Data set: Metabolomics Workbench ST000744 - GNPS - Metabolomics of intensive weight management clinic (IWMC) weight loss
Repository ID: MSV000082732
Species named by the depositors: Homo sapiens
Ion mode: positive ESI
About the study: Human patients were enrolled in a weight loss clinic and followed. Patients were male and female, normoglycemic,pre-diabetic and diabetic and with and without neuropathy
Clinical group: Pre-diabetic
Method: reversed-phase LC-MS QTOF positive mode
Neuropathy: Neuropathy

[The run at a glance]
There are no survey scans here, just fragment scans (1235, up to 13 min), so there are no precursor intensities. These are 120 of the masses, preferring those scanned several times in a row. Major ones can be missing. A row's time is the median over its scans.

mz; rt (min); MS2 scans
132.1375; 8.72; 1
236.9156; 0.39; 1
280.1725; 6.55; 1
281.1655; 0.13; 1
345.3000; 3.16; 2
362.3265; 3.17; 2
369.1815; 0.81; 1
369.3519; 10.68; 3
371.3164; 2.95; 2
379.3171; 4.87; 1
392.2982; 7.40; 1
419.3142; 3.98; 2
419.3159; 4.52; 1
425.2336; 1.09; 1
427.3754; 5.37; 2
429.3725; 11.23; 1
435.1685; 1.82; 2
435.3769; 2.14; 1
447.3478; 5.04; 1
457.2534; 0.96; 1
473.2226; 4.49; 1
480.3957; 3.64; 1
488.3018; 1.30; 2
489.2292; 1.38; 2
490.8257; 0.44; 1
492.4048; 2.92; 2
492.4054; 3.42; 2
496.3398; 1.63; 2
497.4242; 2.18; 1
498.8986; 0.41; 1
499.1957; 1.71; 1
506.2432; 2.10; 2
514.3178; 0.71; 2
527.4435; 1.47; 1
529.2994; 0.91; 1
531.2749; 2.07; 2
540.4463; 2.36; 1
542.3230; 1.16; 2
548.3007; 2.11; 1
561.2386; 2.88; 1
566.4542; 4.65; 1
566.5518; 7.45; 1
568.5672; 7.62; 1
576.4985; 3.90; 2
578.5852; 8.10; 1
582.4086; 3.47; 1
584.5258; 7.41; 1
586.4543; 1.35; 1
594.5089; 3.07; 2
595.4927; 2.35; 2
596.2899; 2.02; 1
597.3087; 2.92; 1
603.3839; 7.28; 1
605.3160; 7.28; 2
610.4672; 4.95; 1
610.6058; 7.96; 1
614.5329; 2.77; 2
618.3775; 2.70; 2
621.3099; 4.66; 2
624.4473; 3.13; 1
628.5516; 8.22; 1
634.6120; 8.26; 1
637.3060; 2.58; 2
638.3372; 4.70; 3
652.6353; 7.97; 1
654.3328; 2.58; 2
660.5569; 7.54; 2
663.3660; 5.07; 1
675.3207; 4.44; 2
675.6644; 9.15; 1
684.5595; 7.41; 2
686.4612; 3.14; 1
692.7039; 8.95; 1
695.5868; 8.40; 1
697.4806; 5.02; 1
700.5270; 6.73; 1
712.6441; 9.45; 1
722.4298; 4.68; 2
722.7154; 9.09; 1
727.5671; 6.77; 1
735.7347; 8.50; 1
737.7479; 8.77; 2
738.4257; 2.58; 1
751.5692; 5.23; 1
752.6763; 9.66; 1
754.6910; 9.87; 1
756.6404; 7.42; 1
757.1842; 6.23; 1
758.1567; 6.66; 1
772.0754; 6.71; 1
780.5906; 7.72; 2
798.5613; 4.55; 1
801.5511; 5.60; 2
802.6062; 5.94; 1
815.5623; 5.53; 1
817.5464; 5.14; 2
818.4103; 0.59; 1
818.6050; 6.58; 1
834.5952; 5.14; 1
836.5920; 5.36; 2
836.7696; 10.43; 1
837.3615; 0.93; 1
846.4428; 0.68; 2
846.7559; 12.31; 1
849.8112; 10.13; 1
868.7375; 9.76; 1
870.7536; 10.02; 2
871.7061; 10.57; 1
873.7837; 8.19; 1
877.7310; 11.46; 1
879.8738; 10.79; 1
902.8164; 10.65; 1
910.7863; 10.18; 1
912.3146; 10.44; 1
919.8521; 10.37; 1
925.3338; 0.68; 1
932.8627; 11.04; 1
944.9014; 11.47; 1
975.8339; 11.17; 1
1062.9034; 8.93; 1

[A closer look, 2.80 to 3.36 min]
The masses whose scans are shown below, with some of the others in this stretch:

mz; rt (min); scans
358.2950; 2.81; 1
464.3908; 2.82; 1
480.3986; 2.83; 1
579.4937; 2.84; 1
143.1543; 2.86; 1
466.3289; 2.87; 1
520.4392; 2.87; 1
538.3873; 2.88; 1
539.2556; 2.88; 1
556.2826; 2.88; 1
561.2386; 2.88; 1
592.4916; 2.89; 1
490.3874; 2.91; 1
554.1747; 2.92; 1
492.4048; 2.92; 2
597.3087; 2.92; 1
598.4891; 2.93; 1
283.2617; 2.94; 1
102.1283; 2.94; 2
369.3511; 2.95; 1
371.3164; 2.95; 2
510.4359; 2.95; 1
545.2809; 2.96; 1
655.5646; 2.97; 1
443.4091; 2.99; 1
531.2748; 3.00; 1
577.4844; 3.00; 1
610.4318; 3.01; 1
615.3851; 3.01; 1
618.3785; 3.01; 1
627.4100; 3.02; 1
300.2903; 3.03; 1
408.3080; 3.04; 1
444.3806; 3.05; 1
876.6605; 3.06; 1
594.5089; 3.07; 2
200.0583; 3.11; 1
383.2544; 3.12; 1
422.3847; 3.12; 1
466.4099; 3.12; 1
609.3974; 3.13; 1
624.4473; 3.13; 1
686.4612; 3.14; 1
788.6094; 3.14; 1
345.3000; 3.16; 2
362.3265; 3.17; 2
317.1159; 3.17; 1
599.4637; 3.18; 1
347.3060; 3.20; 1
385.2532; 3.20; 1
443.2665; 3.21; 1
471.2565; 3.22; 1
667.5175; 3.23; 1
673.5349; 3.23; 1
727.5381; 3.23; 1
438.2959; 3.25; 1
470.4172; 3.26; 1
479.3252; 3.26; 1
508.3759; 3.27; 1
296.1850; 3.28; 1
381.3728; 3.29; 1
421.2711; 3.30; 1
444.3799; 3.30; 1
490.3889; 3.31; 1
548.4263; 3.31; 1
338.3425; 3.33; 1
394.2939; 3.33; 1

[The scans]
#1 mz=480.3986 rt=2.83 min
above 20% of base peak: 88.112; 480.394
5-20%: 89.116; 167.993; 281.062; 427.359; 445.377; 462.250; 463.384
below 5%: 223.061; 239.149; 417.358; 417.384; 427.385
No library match. No formula scored well. Small ions: 88.112 C5H14N+.

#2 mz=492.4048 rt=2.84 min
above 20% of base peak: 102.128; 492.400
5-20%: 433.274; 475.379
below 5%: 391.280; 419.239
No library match. Candidate ion formulas, none certain: C30H54NO4+ 0.48. Small ions: 102.128 C6H16N+.

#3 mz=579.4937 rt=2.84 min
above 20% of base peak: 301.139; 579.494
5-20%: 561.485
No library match. Candidate ion formulas, none certain: C31H67N2O7+ 0.30.

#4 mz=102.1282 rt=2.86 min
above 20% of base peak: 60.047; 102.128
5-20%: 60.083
Ion formula probably C6H16N+.

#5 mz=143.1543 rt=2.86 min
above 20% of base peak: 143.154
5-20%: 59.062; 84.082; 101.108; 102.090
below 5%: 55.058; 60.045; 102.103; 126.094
Ion formula probably C8H19N2+. Another ion of the same compound would help confirm this.

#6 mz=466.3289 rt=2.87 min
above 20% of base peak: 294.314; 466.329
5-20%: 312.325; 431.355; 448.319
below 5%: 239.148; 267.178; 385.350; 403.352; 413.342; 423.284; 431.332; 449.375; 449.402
Likely the lipid LPE O-18:1 (C23H48NO6P, [M+H]+). Confidence 0.88.
Peak formulas, by exact mass: 466.329 C23H49NO6P+ (precursor) | 448.319 C23H47NO5P+ loss of H2O | 312.325 C20H42NO+ | 294.314 C20H40N+

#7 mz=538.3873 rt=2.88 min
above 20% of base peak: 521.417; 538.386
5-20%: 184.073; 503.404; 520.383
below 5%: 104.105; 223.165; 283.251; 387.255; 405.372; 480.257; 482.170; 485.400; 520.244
Ion formula probably C27H57NO7P+.

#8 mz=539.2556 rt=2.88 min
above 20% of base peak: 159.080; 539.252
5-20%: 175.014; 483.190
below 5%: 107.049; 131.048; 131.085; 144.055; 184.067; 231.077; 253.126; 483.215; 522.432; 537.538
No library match. No formula scored well. Small ions: 144.055 C8H6N3+, 131.085 C10H11+, 107.049 C7H7O+.

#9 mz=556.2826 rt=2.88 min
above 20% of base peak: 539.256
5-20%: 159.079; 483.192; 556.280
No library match. Candidate ion formulas, none certain: C30H39FN3O6+ 0.15. Mass differences fit NH3 to 539.256.

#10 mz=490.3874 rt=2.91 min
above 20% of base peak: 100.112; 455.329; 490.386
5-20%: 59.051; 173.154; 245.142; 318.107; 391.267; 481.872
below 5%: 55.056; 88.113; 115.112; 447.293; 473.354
Ion formula probably C30H52NO4+. A better scan would help confirm this.

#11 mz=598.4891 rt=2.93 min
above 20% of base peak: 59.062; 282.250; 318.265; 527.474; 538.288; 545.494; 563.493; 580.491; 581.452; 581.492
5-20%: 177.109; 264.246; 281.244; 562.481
Ion formula probably C31H68NO9+.

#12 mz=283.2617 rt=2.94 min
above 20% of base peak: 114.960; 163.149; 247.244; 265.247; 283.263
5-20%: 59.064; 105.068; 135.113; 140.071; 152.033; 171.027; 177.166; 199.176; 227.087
Ion formula probably C18H35O2+. A better scan would help confirm this.

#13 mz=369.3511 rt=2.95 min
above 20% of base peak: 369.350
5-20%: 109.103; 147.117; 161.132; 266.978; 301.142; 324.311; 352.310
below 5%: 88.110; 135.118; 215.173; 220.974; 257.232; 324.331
Ion formula probably C27H45+. A better scan would help confirm this.

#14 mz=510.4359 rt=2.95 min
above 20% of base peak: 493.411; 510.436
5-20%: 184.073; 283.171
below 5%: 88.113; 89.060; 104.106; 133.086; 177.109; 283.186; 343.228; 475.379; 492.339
Ion formula probably C27H60NO7+. This spectrum alone may not be enough to confirm it. Confidence 0.54.
Possible structures for C27H56O7 [M+NH4]+ (probability): CCCCCCCCCCCCCCCOCCOCCOCCOCCOCCOCCO (0.23) | something else (0.77)
Peak formulas, by exact mass: 510.436 C27H60NO7+ (precursor) | 493.411 C27H57O7+ loss of NH3

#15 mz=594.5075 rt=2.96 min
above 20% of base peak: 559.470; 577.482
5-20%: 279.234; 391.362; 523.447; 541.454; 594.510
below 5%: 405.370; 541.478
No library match. No formula scored well. Mass differences fit NH3 to 577.482, H2O + NH3 to 559.470.

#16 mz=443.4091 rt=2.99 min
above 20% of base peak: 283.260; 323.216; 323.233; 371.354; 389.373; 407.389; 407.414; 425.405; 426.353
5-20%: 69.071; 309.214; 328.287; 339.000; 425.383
Ion formula probably C27H55O4+.

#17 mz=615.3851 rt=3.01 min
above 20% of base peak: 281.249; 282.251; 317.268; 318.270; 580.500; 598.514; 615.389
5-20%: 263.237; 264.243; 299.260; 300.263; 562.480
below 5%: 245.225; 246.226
The ion is C34H56NaO8+. Another ion of the same compound would help confirm this.

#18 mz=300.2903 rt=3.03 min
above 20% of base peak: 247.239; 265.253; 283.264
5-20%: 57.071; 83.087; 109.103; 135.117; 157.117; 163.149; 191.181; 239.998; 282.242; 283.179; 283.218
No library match. No formula scored well. Mass differences fit NH3 to 283.264, H2O + NH3 to 265.253.

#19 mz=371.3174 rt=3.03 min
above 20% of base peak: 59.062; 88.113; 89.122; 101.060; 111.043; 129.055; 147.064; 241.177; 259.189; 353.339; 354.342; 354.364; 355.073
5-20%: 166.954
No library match. No formula scored well. Small ions: 129.055 C6H9O3+, 101.060 C5H9O2+.

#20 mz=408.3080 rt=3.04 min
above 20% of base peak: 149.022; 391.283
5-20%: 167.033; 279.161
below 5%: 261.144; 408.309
C24H42NO4+; most likely C24H38O4 as [M+NH4]+. No structure assigned. Confidence 0.87. Class: Benzene and substituted derivatives.
Peak formulas, by exact mass: 408.309 C24H42NO4+ (precursor) | 391.283 C24H39O4+ loss of NH3 | 167.033 C8H7O4+ | 149.022 C8H5O3+

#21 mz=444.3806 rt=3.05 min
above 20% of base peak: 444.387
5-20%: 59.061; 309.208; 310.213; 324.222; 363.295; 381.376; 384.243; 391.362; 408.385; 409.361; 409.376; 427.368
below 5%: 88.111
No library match. No formula scored well. Small ions: 88.111 C5H14N+.

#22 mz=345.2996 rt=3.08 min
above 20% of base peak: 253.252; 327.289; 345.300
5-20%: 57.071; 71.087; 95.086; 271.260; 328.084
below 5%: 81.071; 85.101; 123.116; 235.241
Tentatively the lipid MG 17:0 (C20H40O4, [M+H]+). Confidence 0.62.
Peak formulas, by exact mass: 345.300 C20H41O4+ (precursor) | 327.289 C20H39O3+ loss of H2O | 253.252 C17H33O+ loss of C3H8O3 | 235.241 C17H31+ | 123.116 C9H15+ | 95.086 C7H11+ | 85.101 C6H13+

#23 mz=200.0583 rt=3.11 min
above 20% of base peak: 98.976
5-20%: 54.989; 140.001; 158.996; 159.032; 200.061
Probably not a sample metabolite as such: calcium adduct ion, CaC7H14NO3+. Confidence 0.58.

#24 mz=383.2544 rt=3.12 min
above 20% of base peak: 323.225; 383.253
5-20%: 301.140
Appears at about the same time as scan 22, and together they fit one molecule, C20H40O4, as [M+H]+ there and [M+K]+ here. The ion is then C20H40KO4+.

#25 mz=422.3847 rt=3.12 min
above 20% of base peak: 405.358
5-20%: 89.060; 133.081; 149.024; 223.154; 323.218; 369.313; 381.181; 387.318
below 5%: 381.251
Tentatively 2-[2-[2-(2-pentadecoxyethoxy)ethoxy]ethoxy]ethanol, CCCCCCCCCCCCCCCOCCOCCOCCOCCO or a related isomer (C23H48O5, [M+NH4]+). Confidence 0.50.
Peak formulas, by exact mass: 405.358 C23H49O5+ loss of NH3 | 223.154 C10H23O5+

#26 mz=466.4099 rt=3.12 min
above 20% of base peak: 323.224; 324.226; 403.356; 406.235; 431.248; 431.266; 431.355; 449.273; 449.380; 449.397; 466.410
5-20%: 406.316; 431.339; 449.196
The ion is C25H56NO6+. A better scan would help confirm this. Some main peaks are unassigned, so the spectrum may be mixed.

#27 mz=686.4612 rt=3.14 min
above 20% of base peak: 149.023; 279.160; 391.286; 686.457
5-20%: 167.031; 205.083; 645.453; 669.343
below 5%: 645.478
Ion formula probably C40H64NO8+. Another ion of the same compound would help confirm this. Confidence 0.70.
Peak formulas, by exact mass: 686.457 C40H64NO8+ (precursor) | 391.286 C27H37NO+• | 279.160 C19H21NO+• | 149.023 C8H5O3+

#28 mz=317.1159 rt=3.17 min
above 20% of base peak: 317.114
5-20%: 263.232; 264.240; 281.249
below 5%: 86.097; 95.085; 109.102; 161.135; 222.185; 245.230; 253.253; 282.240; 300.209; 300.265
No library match. No formula scored well. Small ions: 95.085 C7H11+.

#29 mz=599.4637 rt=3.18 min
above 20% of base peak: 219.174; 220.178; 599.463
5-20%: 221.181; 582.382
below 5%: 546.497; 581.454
Ion formula probably C36H64NaO5+. Another ion of the same compound would help confirm this.

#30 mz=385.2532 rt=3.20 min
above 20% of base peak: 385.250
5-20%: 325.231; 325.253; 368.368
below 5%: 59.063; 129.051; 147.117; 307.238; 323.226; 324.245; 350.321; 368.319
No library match. No formula scored well. Mass differences fit C2H4O2 to 325.231. Small ions: 147.117 C11H15+.

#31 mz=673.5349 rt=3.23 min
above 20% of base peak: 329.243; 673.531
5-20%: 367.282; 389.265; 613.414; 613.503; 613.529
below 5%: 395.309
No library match. Candidate ion formulas, none certain: C37H73N2O8+ 0.18.

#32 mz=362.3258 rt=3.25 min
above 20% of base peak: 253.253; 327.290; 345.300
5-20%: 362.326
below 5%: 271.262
Elutes with scan 22, and the two masses fit one molecule, C20H40O4, as [M+H]+ there and [M+NH4]+ here. Likely the lipid MG 17:0 (C20H40O4, [M+NH4]+). Confidence 0.83.
Peak formulas, by exact mass: 362.326 C20H44NO4+ (precursor) | 345.300 C20H41O4+ loss of NH3 | 327.290 C20H39O3+ loss of H2O + NH3 | 271.262 C17H35O2+ loss of C3H9NO2 | 253.253 C17H33O+

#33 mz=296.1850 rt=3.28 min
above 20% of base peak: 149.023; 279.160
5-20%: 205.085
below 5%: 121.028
[M+NH4]+ of C16H22O4; probably Dibutyl phthalate, CCCCOC(=O)c1ccccc1C(=O)OCCCC or a near isomer. Confidence 0.90.
Possible structures for C16H22O4 [M+NH4]+ (probability): Dibutyl phthalate, CCCCOC(=O)c1ccccc1C(=O)OCCCC (0.45) | Diisobutyl phthalate, CC(C)COC(=O)c1ccccc1C(=O)OCC(C)C (0.03) | something else (0.52)
Peak formulas, by exact mass: 279.160 C16H23O4+ loss of NH3 | 149.023 C8H5O3+ | 121.028 C7H5O2+

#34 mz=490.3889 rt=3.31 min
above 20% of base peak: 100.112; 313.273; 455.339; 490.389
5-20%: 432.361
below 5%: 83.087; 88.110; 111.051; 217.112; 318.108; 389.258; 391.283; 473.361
Ion formula probably C30H52NO4+. A better scan would help confirm this.

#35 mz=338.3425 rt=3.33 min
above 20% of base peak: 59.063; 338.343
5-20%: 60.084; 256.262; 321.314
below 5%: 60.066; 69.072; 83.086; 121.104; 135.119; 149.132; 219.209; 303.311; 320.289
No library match. No formula scored well. Small ions: 83.086 C6H11+.

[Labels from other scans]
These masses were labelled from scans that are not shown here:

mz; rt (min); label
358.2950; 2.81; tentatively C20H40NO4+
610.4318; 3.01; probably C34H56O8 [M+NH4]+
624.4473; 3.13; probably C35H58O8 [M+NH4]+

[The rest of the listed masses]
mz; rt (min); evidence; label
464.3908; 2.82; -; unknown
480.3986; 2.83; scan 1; unknown
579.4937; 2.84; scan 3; unknown
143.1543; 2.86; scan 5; tentatively C8H19N2+
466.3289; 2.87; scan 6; likely LPE O-18:1, C23H48NO6P [M+H]+
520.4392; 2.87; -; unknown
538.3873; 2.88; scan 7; tentatively C27H57NO7P+
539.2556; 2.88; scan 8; unknown
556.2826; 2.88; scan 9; unknown
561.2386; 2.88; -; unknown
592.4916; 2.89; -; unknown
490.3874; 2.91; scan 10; tentatively C30H52NO4+
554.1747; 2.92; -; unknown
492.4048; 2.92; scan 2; unknown
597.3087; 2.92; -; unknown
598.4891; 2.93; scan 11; tentatively C31H68NO9+
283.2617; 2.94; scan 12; tentatively C18H35O2+
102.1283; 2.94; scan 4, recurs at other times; tentatively C6H16N+ (perhaps background, or a peak's tail)
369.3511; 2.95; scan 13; tentatively C27H45+
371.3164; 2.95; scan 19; unknown
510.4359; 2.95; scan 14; tentatively C27H60NO7+
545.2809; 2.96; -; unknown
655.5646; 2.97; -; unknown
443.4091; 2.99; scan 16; tentatively C27H55O4+
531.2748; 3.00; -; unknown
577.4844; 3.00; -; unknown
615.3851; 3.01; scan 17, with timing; probably [M+Na]+ of the molecule that gives 610.4318 (C34H56O8)
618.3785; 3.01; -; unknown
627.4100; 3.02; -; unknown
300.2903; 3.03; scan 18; unknown
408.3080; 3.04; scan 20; probably C24H38O4 [M+NH4]+
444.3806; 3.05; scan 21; unknown
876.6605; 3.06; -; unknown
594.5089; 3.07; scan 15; unknown
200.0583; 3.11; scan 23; probably a calcium adduct ion
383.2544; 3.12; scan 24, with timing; probably [M+K]+ of the molecule that gives 362.3265 (likely MG 17:0)
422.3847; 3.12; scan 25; tentatively 2-[2-[2-(2-pentadecoxyethoxy)ethoxy]ethoxy]ethanol or an isomer, C23H48O5 [M+NH4]+, usually a lab contaminant
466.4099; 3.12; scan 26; probably C25H56NO6+ (the spectrum may be mixed)
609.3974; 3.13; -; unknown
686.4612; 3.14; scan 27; tentatively C40H64NO8+
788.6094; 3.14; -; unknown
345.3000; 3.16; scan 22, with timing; probably [M+H]+ of the molecule that gives 362.3265 (likely MG 17:0)
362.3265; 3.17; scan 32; likely MG 17:0, C20H40O4 [M+NH4]+
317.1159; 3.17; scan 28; unknown
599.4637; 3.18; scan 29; tentatively C36H64NaO5+
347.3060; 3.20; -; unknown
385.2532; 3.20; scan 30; unknown
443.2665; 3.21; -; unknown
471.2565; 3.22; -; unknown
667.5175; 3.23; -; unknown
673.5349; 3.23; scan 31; unknown
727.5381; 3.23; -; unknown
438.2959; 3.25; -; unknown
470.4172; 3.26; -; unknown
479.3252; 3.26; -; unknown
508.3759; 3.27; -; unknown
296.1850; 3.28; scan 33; likely Dibutyl phthalate or an isomer, C16H22O4 [M+NH4]+, usually a lab contaminant
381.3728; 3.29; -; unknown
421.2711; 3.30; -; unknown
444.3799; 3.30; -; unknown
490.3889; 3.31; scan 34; tentatively C30H52NO4+
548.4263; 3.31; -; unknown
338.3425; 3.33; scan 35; unknown
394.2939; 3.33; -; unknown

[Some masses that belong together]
- At 3.01 min, 2 masses probably come from one molecule, C34H56O8: 610.4318 [M+NH4]+ and 615.3851 [M+Na]+.
- At 3.17 min, 3 masses probably come from one molecule, likely MG 17:0 (C20H40O4): 362.3265 [M+NH4]+, 345.3000 [M+H]+ and 383.2544 [M+K]+.